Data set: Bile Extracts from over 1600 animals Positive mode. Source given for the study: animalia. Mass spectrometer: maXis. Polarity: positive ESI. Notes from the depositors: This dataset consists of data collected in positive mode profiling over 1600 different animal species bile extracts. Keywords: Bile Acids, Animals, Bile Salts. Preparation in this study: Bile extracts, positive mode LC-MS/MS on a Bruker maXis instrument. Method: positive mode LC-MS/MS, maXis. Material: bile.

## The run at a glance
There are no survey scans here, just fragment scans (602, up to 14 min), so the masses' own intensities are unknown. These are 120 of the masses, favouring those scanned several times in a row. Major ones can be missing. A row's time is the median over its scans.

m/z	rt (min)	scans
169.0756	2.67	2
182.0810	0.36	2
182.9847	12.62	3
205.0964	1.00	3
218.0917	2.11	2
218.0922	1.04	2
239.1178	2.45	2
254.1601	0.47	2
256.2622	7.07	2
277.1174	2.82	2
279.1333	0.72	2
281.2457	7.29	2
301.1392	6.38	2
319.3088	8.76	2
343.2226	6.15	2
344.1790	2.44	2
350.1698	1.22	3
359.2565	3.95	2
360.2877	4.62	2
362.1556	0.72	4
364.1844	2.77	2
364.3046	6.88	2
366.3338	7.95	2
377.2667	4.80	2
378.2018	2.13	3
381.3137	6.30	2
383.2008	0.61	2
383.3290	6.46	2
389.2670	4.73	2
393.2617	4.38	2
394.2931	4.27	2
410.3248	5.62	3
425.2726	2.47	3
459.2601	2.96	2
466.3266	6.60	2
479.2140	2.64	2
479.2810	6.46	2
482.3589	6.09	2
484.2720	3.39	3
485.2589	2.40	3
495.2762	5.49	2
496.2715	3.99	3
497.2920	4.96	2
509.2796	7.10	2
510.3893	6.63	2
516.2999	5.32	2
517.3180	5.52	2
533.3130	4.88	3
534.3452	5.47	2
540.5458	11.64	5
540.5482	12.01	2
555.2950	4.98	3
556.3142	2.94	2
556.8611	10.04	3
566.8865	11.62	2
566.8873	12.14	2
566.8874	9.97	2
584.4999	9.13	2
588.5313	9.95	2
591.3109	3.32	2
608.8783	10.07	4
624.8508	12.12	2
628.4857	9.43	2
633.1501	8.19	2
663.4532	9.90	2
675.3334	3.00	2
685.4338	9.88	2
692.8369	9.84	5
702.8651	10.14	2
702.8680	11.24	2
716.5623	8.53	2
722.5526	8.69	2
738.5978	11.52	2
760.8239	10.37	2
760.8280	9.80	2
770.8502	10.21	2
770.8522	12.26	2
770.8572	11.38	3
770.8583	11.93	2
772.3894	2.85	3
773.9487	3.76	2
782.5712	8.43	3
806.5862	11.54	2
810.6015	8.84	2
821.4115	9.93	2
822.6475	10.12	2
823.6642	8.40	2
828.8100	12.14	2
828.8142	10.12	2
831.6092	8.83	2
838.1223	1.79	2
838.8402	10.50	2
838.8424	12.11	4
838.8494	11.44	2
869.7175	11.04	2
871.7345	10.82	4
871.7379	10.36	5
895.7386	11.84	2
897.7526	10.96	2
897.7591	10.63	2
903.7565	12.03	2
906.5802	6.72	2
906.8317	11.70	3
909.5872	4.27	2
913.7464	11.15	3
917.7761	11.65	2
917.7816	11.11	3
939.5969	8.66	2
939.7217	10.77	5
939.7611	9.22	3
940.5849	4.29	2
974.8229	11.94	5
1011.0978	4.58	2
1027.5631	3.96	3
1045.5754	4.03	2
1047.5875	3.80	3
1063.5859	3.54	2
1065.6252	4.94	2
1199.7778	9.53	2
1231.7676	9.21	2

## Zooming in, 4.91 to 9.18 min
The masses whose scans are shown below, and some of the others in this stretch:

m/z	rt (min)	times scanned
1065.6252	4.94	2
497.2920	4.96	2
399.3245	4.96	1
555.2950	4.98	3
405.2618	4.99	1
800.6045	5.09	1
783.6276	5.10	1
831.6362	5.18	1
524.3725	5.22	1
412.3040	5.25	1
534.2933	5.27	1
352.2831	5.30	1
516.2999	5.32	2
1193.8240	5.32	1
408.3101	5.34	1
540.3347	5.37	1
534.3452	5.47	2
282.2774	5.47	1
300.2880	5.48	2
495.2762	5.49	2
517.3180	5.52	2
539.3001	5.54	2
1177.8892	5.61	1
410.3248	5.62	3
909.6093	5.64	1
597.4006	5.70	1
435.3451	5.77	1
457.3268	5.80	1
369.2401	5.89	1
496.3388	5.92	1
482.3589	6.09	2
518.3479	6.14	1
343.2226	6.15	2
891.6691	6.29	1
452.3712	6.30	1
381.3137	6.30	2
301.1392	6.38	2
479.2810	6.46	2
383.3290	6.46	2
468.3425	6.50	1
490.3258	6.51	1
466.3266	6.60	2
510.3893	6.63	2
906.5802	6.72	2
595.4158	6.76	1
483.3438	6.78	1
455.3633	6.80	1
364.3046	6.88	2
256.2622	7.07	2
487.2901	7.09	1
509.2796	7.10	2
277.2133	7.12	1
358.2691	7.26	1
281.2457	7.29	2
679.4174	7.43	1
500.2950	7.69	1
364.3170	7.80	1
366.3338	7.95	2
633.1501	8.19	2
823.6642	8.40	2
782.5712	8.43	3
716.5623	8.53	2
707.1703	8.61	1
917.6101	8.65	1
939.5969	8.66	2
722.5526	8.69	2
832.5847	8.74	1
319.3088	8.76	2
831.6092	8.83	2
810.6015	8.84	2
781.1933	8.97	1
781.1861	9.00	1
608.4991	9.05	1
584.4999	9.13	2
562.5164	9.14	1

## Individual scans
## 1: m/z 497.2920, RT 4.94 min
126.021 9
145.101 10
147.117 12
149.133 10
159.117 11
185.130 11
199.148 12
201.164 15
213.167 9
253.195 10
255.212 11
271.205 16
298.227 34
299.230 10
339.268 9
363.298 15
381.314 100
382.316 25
The ion is C27H45O6S+. Estimated probability 0.92. Likely class: Steroids and steroid derivatives.
Peaks: 145.101 C11H13+ | 147.117 C11H15+ | 149.133 C11H17+ | 159.117 C12H15+ | 199.148 C15H19+ | 213.167 C13H25S+ | 271.205 C19H27O+ | 381.314 C24H45OS+

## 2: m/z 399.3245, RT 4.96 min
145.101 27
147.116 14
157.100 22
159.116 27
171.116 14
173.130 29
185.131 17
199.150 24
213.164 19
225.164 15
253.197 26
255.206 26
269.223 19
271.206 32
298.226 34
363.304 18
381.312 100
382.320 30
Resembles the [M+H-2H2O]+ spectrum of Anhydroscymnol (CC(CCC1OCC1CO)C1CCC2C3C(O)CC4CC(O)CCC4(C)C3CC(O)C12C, m/z 415.3207); the precursor differs by -O. That gives C27H43O2+. The link is tentative.
Peaks: 145.101 C11H13+ | 147.116 C11H15+ | 157.100 C12H13+ | 159.116 C12H15+ | 171.116 C13H15+ | 173.130 C13H17+ | 185.131 C14H17+ | 199.150 C15H19+ | 213.164 C16H21+ | 225.164 C17H21+ | 253.197 C19H25+ | 271.206 C19H27O+ | 363.304 C27H39+ | 381.312 C27H41O+

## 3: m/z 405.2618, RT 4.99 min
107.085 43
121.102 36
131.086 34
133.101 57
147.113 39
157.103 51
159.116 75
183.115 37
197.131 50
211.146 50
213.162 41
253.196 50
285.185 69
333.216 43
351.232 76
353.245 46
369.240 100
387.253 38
Ion C24H37O5+, likely [M+H]+ of C24H36O5; structure open. Estimated probability 0.82. Likely class: Steroids and steroid derivatives.
Structure candidates for C24H36O5 [M+H]+, most likely first: 7beta-hydroxy-3,12-dioxo-5beta-cholan-24-oate, CC(CCC(=O)O)C1CCC2C3C(O)CC4CC(=O)CCC4(C)C3CC(=O)C12C: 0.04 | CC(CCC(=O)O)C1CCC2C3CC(=O)C4CC(=O)CCC4(C)C3CC(O)C12C: 0.03 | 3alpha-Hydroxy-1,7-dioxo-5beta-cholan-24-oic Acid, CC(CCC(=O)O)C1CCC2C3C(=O)CC4CC(O)CC(=O)C4(C)C3CCC12C: 0.03 | other: 0.90
Peaks: 107.085 C8H11+ | 121.102 C9H13+ | 131.086 C10H11+ | 133.101 C10H13+ | 159.116 C12H15+ | 183.115 C14H15+ | 197.131 C15H17+ | 211.146 C16H19+ | 213.162 C16H21+ | 253.196 C19H25+ | 285.185 C19H25O2+ | 351.232 C24H31O2+ | 369.240 C24H33O3+ | 387.253 C24H35O4+

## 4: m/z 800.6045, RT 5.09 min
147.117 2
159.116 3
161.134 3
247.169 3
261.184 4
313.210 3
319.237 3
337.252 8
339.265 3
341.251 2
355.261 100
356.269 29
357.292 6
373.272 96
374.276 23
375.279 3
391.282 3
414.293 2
Best ion formula, uncertain: C48H82NO8+. This ion alone may not settle the call. Estimated probability 0.57.
Peaks: 337.252 C24H33O+ | 355.261 C24H35O2+ | 373.272 C24H37O3+

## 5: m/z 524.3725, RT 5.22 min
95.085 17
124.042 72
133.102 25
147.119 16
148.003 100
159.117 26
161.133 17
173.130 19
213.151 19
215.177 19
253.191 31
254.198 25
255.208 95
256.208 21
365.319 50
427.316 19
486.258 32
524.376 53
Best ion formula, uncertain: C26H55NO7P+. A better scan would help confirm this. Estimated probability 0.76.
Peaks: 95.085 C7H11+ | 133.102 C10H13+ | 159.117 C12H15+ | 161.133 C12H17+ | 215.177 C16H23+ | 253.191 C12H30O3P+ | 255.208 C19H27+ | 256.208 C18H26N+ | 365.319 C20H46O3P+ | 427.316 C21H48O6P+ | 524.376 C26H55NO7P+ precursor

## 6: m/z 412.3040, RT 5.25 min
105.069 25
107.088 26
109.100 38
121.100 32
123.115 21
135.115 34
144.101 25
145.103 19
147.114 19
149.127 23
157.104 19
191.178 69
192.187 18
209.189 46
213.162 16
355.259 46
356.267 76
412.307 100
Best ion formula, uncertain: C23H42NO5+. A better scan would help confirm this. Estimated probability 0.73.
Peaks: 105.069 C8H9+ | 109.100 C8H13+ | 121.100 C9H13+ | 123.115 C9H15+ | 135.115 C10H15+ | 144.101 C7H14NO2+ | 191.178 C14H23+ | 209.189 C14H25O+ | 213.162 C16H21+ | 412.307 C23H42NO5+ precursor

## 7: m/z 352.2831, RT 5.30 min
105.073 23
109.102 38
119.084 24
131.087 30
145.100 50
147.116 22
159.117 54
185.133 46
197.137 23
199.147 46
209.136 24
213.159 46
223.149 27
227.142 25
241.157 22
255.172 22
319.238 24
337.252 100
Best ion formula, uncertain: C21H38NO3+. Some main peaks are unassigned, so the spectrum may be mixed.

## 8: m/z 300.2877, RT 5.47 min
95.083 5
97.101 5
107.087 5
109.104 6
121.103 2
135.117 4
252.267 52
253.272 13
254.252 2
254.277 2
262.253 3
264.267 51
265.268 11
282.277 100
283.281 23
The ion is C18H38NO2+. A better scan would help confirm this. Estimated probability 0.93.
Peaks: 97.101 C7H13+ | 107.087 C8H11+ | 252.267 C17H34N+ | 264.267 C18H34N+ | 282.277 C18H36NO+

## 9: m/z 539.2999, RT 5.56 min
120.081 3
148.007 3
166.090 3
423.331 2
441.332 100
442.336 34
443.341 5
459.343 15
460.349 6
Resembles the [M+Na]+ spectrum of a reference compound (CC(CCC(CCO)OS(=O)(=O)O)C1CCC2C3C(O)CC4CC(O)CCC4(C)C3CC(O)C12C, m/z 541.2806); the precursor differs by +CH2 -O. That gives C27H48O7S ([M+Na]+). Treat the relationship as a lead only.
Peaks: 441.332 C27H46NaO3+ | 459.343 C27H48NaO4+

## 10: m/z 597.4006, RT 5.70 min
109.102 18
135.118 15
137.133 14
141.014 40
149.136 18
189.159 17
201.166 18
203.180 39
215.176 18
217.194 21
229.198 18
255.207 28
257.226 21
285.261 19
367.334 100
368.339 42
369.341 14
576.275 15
Ion C33H57O9+, likely [M+H]+ of C33H56O9; structure open. Estimated probability 0.92. Likely class: Steroids and steroid derivatives.
Peaks: 109.102 C8H13+ | 135.118 C10H15+ | 137.133 C10H17+ | 203.180 C15H23+ | 217.194 C16H25+ | 255.207 C19H27+ | 257.226 C19H29+ | 367.334 C27H43+

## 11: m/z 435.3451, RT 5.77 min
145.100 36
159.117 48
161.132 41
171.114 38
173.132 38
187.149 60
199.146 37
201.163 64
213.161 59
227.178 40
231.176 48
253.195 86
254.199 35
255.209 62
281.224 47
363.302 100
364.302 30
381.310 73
The ion is C27H47O4+. Estimated probability 1.00. Likely class: Steroids and steroid derivatives.
Peaks: 145.100 C11H13+ | 159.117 C12H15+ | 161.132 C12H17+ | 173.132 C13H17+ | 187.149 C14H19+ | 199.146 C15H19+ | 201.163 C15H21+ | 227.178 C17H23+ | 231.176 C16H23O+ | 363.302 C27H39+ | 381.310 C27H41O+

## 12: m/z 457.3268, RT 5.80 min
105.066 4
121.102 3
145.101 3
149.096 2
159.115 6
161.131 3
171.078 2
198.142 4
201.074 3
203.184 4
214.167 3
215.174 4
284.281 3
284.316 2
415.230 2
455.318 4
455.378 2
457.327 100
The ion is C27H46NaO4+. This ion alone may not settle the call. Estimated probability 0.95.
Peaks: 121.102 C9H13+ | 145.101 C11H13+ | 149.096 C10H13O+ | 457.327 C27H46NaO4+ precursor

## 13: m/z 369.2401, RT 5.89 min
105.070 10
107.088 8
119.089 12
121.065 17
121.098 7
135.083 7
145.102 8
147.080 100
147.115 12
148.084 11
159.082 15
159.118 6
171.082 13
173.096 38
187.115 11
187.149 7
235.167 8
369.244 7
The ion is C24H33O3+. Estimated probability 1.00. Likely class: Steroids and steroid derivatives.
Structure candidates, most likely first: 3-Oxochola-1,4,6-trien-24-oic acid, CC(CCC(=O)O)C1CCC2C3C=CC4=CC(=O)C=CC4(C)C3CCC12C as [M+H]+: 0.17 | 7alpha-Hydroxy-3-oxochola-1,4-dien-24-oic Acid, CC(CCC(=O)O)C1CCC2C3C(O)CC4=CC(=O)C=CC4(C)C3CCC12C as [M+H-H2O]+: 0.12 | other: 0.71
Peaks: 105.070 C8H9+ | 121.065 C8H9O+ | 145.102 C11H13+ | 147.080 C10H11O+ | 147.115 C11H15+ | 159.118 C12H15+ | 171.082 C12H11O+ | 173.096 C12H13O+ | 187.149 C14H19+ | 235.167 C15H23O2+ | 369.244 C24H33O3+ precursor

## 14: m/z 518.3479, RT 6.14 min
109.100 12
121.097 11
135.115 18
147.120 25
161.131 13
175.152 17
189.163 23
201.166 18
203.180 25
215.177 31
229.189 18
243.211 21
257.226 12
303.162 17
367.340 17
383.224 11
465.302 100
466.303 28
Best ion formula, uncertain: C27H52NO6S+. Estimated probability 0.69.
Structure candidates for C27H48O6S [M+NH4]+, most likely first: CC(CCCC(C)C1CCC2C3C(O)CC4CC(O)CCC4(C)C3CCC12C)COS(=O)(=O)O (in silico): 0.11 | other: 0.89
Peaks: 109.100 C8H13+ | 135.115 C10H15+ | 147.120 C8H19S+ | 161.131 C12H17+ | 175.152 C10H23S+ | 189.163 C14H21+ | 203.180 C15H23+ | 215.177 C16H23+ | 257.226 C19H29+ | 303.162 C15H27O4S+ | 367.340 C24H47S+ | 465.302 C27H45O4S+

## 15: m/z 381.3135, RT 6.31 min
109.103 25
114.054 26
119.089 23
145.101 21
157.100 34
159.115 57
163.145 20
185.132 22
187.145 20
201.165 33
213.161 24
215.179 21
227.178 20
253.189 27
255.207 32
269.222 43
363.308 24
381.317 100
Best ion formula, uncertain: C27H41O+. Estimated probability 0.54.
Structure candidates for C27H40O [M+H]+, most likely first: CC(=CC=CC(C)C1CCC2C3=CC=C4CCCCC4(C)C3CCC21C)CO: 0.14 | C=C(C)C=CCC(C)C1CCC2C3CC=C4CC(O)CCC4(C)C3=CCC12C: 0.05 | CC(C)=CC=CC(C)C1CCC2C3=CC=C4CCCC(O)C4(C)C3CCC21C: 0.05 | CC(C)=CC=CC(C)C1CCC2C3=CC=C4CC(O)CCC4(C)C3CCC21C: 0.03 | CC#CCCCC(C)C1CCC2C3=CC=C4CC(O)CCC4(C)C3CCC21C: 0.03 | other: 0.70
Peaks: 145.101 C11H13+ | 157.100 C12H13+ | 159.115 C12H15+ | 185.132 C14H17+ | 201.165 C15H21+ | 213.161 C16H21+ | 215.179 C16H23+ | 227.178 C17H23+ | 363.308 C27H39+ | 381.317 C27H41O+ precursor

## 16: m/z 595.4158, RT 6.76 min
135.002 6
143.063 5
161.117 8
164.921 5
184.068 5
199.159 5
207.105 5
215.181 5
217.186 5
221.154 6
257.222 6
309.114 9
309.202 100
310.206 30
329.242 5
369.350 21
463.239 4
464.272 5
Best ion formula, uncertain: C32H60NaO8+. A better scan would help confirm this. Estimated probability 0.76.
Peaks: 161.117 C8H17O3+ | 215.181 C16H23+ | 221.154 C14H21O2+ | 329.242 C20H34NaO2+

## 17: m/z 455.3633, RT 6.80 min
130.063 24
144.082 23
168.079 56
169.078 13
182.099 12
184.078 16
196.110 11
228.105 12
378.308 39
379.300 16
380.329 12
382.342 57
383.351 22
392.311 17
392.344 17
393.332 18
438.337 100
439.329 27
Ion C29H47N2O2+, likely [M+H]+ of C29H46N2O2; structure open. A better scan would help confirm this. Estimated probability 0.90.
Structure candidates for C29H46N2O2 [M+H]+, most likely first: CCCCCCCCCCCCCCCCCC1NC(C(=O)O)Cc2c1[nH]c1ccccc21 (in silico): 0.18 | other: 0.82
Peaks: 144.082 C10H10N+ | 168.079 C12H10N+ | 169.078 C11H9N2+ | 196.110 C14H14N+ | 379.300 C27H39O+ | 380.329 C27H42N+ | 382.342 C27H44N+ | 438.337 C29H44NO2+ | 439.329 C28H43N2O2+

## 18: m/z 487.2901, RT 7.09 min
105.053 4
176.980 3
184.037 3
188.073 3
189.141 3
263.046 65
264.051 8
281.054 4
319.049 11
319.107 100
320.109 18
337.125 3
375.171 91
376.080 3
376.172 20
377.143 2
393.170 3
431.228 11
[M+H]+ of C29H43O4P; best candidate, uncertain: CC(C)(C)c1cc2c(c(C(C)(C)C)c1)OP(=O)(O)Oc1c(cc(C(C)(C)C)cc1C(C)(C)C)C2. Estimated probability 0.52. Likely class: Organic phosphoric acids and derivatives.
Structure candidates for C29H43O4P [M+H]+, most likely first: CC(C)(C)c1cc2c(c(C(C)(C)C)c1)OP(=O)(O)Oc1c(cc(C(C)(C)C)cc1C(C)(C)C)C2: 0.52 | CC(C)(C)c1ccc2c(C(C)(C)C)c1Cc1c(C(C)(C)C)ccc(c1C(C)(C)C)OP(=O)(O)O2: 0.04 | COP1(=O)Oc2c(cc(C(C)(C)C)cc2C(C)(C)C)-c2cc(C(C)(C)C)cc(C(C)(C)C)c2O1: 0.04 | CC(C)(C)c1cc2c(c(C(C)(C)C)c1)Cc1c(cc(C(C)(C)C)cc1C(C)(C)C)OP(=O)(O)O2: 0.04 | other: 0.36
Peaks: 319.107 C17H20O4P+ | 375.171 C21H28O4P+

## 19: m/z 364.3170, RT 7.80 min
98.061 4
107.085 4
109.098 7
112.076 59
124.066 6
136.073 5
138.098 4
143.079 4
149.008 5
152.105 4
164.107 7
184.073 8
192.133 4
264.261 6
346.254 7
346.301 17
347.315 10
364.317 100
Fragments with one fitting formula: 98.061 C5H8NO+. Tentative formulas, best first: C23H42NO2+, score 0.21.

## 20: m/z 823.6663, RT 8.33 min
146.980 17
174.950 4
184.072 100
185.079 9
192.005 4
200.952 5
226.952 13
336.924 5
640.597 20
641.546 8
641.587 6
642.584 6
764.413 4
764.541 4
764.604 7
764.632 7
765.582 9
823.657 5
Probably SM 43:4;O2, C48H91N2O6P, as [M+H]+. Estimated probability 0.76.
Peaks: 184.072 C5H15NO4P+ | 642.584 C42H76NO3+ | 764.632 C46H87NO5P+ | 765.582 C44H82N2O6P+ | 823.657 C48H92N2O6P+ precursor

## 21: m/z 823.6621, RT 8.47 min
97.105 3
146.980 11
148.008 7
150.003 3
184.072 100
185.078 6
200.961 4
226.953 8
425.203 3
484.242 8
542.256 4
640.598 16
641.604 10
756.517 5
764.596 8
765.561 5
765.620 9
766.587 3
Tentatively the lipid SM 43:4;O2 (C48H91N2O6P, [M+H]+). Estimated probability 0.60.
Peaks: 184.072 C5H15NO4P+ | 764.596 C45H83NO6P+

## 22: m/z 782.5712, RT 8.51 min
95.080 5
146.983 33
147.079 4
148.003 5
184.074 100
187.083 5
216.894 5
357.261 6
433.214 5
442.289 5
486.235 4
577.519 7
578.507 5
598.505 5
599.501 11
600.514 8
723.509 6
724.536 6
Tentatively the lipid PC 36:4 (C44H80NO8P, [M+H]+). Estimated probability 0.58.
Peaks: 146.983 C4H4O4P+ | 147.079 C10H11O+ | 357.261 C20H37O5+ | 442.289 C20H45NO7P+ | 577.519 C37H69O4+

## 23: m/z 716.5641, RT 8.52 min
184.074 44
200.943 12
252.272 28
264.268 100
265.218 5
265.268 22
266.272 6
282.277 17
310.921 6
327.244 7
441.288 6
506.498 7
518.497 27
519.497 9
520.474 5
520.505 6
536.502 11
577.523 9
Mass differences fit C6H12O6 to 536.502. Tentative formulas, best first: C40H78NO9+, score 0.80. Top candidate: [M+H]+ of C40H77NO9. Assuming C40H78NO9+: fragments: 577.523 C37H69O4+, 536.502 C34H66NO3+, 520.505 C34H66NO2+, 520.474 C33H62NO3+, 519.497 C38H63+, 518.497 C34H64NO2+, 282.277 C18H36NO+, 265.218 C17H29O2+, 264.268 C18H34N+. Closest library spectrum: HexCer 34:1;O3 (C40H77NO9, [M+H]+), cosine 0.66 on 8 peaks; too weak to name it. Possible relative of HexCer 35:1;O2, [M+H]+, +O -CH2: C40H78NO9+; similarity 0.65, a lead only.

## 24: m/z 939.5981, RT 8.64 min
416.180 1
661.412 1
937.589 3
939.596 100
Best ion formula, uncertain: C49H89NaO13P+. A better scan would help confirm this.

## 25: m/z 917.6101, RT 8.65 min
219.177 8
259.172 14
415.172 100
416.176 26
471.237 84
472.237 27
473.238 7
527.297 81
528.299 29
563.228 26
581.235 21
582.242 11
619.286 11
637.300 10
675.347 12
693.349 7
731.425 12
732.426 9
[M+H]+ of C56H84O10; best candidate, uncertain: CC(C)(C)c1cc(CCC(=O)OCC(CO)(COC(=O)CCc2cc(C(C)(C)C)c(O)c(C(C)(C)C)c2)COC(=O)CCc2cc(C(C)(C)C)c(O)c(C(C)(C)C)c2)cc(C(C)(C)C)c1O. A better scan would help confirm this. Estimated probability 0.67.
Structure candidates for C56H84O10 [M+H]+, most likely first: CC(C)(C)c1cc(CCC(=O)OCC(CO)(COC(=O)CCc2cc(C(C)(C)C)c(O)c(C(C)(C)C)c2)COC(=O)CCc2cc(C(C)(C)C)c(O)c(C(C)(C)C)c2)cc(C(C)(C)C)c1O: 0.67 | other: 0.33
Peaks: 471.237 C27H35O7+ | 527.297 C31H43O7+ | 563.228 C32H35O9+ | 581.235 C32H37O10+ | 619.286 C36H43O9+ | 637.300 C36H45O10+ | 675.347 C40H51O9+

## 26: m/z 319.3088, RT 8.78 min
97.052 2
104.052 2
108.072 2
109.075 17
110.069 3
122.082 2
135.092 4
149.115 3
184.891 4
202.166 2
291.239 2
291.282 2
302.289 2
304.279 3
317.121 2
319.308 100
Best ion formula, uncertain: C21H39N2+. A better scan would help confirm this.

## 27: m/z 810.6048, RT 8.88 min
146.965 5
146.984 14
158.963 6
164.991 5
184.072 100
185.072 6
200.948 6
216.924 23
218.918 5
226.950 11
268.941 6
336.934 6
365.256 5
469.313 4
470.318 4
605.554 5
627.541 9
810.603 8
Tentatively the lipid PC 38:4 (C46H84NO8P, [M+H]+). Estimated probability 0.59.
Peaks: 146.984 C4H4O4P+ | 184.072 C5H15NO4P+ | 605.554 C39H73O4+ | 810.603 C46H85NO8P+ precursor

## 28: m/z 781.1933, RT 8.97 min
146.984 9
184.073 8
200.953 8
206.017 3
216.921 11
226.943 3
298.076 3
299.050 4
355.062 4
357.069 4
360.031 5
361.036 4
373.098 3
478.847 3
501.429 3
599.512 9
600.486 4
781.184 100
Reads as siloxane background ion. A better scan would help confirm this. Estimated probability 0.90.

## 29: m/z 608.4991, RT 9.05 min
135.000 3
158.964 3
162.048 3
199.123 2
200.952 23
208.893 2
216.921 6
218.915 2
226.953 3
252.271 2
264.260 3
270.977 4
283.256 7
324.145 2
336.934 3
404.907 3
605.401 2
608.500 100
Best ion formula, uncertain: C37H67O6+. What was isolated is the M+1 isotope of that ion.

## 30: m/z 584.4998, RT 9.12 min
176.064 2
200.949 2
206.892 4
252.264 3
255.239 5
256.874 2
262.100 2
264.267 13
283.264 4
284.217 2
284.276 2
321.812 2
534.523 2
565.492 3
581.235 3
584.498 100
Best ion formula, uncertain: C38H66NO3+. A better scan would help confirm this.

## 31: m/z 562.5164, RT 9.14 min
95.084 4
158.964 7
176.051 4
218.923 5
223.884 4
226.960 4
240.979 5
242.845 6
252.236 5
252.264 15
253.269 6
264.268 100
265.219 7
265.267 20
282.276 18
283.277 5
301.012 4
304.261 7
Lipid: Cer 18:1;O2/18:2 (C36H67NO3, [M+H]+).
Peaks: 95.084 C7H11+ | 264.268 C18H34N+ | 282.276 C18H36NO+ | 304.261 C20H34NO+

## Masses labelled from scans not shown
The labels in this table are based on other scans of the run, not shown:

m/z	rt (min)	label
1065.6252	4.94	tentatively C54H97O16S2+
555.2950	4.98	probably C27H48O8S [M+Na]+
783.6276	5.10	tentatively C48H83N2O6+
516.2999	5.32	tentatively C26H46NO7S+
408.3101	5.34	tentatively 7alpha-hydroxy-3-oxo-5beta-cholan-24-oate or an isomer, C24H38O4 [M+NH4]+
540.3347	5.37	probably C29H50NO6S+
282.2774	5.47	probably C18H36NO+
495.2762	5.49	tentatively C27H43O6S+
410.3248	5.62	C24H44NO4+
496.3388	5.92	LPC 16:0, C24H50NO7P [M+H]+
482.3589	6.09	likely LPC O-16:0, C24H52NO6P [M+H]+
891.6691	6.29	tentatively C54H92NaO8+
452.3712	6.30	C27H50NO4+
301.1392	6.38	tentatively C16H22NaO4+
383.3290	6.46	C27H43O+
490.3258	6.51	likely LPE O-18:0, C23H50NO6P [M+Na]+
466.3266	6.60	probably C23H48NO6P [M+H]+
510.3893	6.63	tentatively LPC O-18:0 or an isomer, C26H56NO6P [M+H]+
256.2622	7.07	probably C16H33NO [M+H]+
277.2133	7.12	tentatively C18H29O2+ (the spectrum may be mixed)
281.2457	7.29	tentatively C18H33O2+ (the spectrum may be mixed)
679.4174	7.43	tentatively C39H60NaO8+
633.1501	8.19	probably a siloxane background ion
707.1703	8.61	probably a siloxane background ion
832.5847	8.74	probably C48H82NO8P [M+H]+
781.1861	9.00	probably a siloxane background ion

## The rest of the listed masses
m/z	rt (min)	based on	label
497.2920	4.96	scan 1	C27H45O6S+
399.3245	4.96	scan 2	C27H43O2+
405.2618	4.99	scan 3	probably C24H36O5 [M+H]+
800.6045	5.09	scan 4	tentatively C48H82NO8+
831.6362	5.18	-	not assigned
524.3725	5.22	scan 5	tentatively C26H55NO7P+
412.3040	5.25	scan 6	tentatively C23H42NO5+
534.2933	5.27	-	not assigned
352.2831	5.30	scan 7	tentatively C21H38NO3+ (the spectrum may be mixed)
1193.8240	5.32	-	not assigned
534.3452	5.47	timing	probably [M+NH4]+ of the molecule that gives 539.3001 (C27H48O7S)
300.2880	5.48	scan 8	probably C18H38NO2+
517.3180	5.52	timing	probably [M+H]+ of the molecule that gives 539.3001 (C27H48O7S)
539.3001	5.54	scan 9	probably C27H48O7S [M+Na]+
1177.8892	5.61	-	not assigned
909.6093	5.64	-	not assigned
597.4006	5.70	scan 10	probably C33H56O9 [M+H]+
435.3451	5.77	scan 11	C27H47O4+
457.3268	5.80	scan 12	probably C27H46NaO4+
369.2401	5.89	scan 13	C24H33O3+
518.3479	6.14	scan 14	tentatively C27H52NO6S+
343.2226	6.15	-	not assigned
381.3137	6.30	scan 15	tentatively C27H41O+
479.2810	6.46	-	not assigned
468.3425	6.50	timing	probably [M+H]+ of the molecule that gives 490.3258 (likely LPE O-18:0)
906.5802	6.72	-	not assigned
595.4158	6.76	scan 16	tentatively C32H60NaO8+
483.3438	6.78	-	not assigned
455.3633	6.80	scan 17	probably C29H46N2O2 [M+H]+
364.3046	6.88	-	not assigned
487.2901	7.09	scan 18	tentatively CC(C)(C)c1cc2c(c(C(C)(C)C)c1)OP(=O)(O)Oc1c(cc(C(C)(C)C)cc1C(C)(C)C)C2, C29H43O4P [M+H]+, usually a lab contaminant
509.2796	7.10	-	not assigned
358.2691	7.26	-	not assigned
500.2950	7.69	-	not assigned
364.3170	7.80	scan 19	not assigned
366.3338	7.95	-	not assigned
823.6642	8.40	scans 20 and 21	likely SM 43:4;O2, C48H91N2O6P [M+H]+
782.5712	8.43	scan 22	tentatively PC 36:4, C44H80NO8P [M+H]+
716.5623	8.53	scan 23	not assigned
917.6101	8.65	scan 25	tentatively CC(C)(C)c1cc(CCC(=O)OCC(CO)(COC(=O)CCc2cc(C(C)(C)C)c(O)c(C(C)(C)C)c2)COC(=O)CCc2cc(C(C)(C)C)c(O)c(C(C)(C)C)c2)cc(C(C)(C)C)c1O, C56H84O10 [M+H]+, usually a lab contaminant
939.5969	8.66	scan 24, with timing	tentatively C49H89NaO13P+, though it may just be [M+Na]+ of the molecule that gives 917.6101 (C56H84O10), usually a lab contaminant
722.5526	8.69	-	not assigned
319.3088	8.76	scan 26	tentatively C21H39N2+
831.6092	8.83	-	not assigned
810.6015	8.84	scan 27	tentatively PC 38:4, C46H84NO8P [M+H]+
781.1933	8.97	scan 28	probably a siloxane background ion
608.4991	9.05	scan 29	perhaps an isotope peak of C37H67O6+
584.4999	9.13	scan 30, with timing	tentatively C38H66NO3+, though it may just be [M+Na]+ of the molecule that gives 562.5164 (Cer 18:1;O2/18:2)
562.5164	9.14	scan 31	Cer 18:1;O2/18:2, C36H67NO3 [M+H]+

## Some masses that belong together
- At 5.54 min, 3 masses probably come from one molecule, C27H48O7S: 539.3001 [M+Na]+, 517.3180 [M+H]+ and 534.3452 [M+NH4]+.
- At 6.51 min, 2 masses probably come from one molecule, likely LPE O-18:0 (C23H50NO6P): 490.3258 [M+Na]+ and 468.3425 [M+H]+.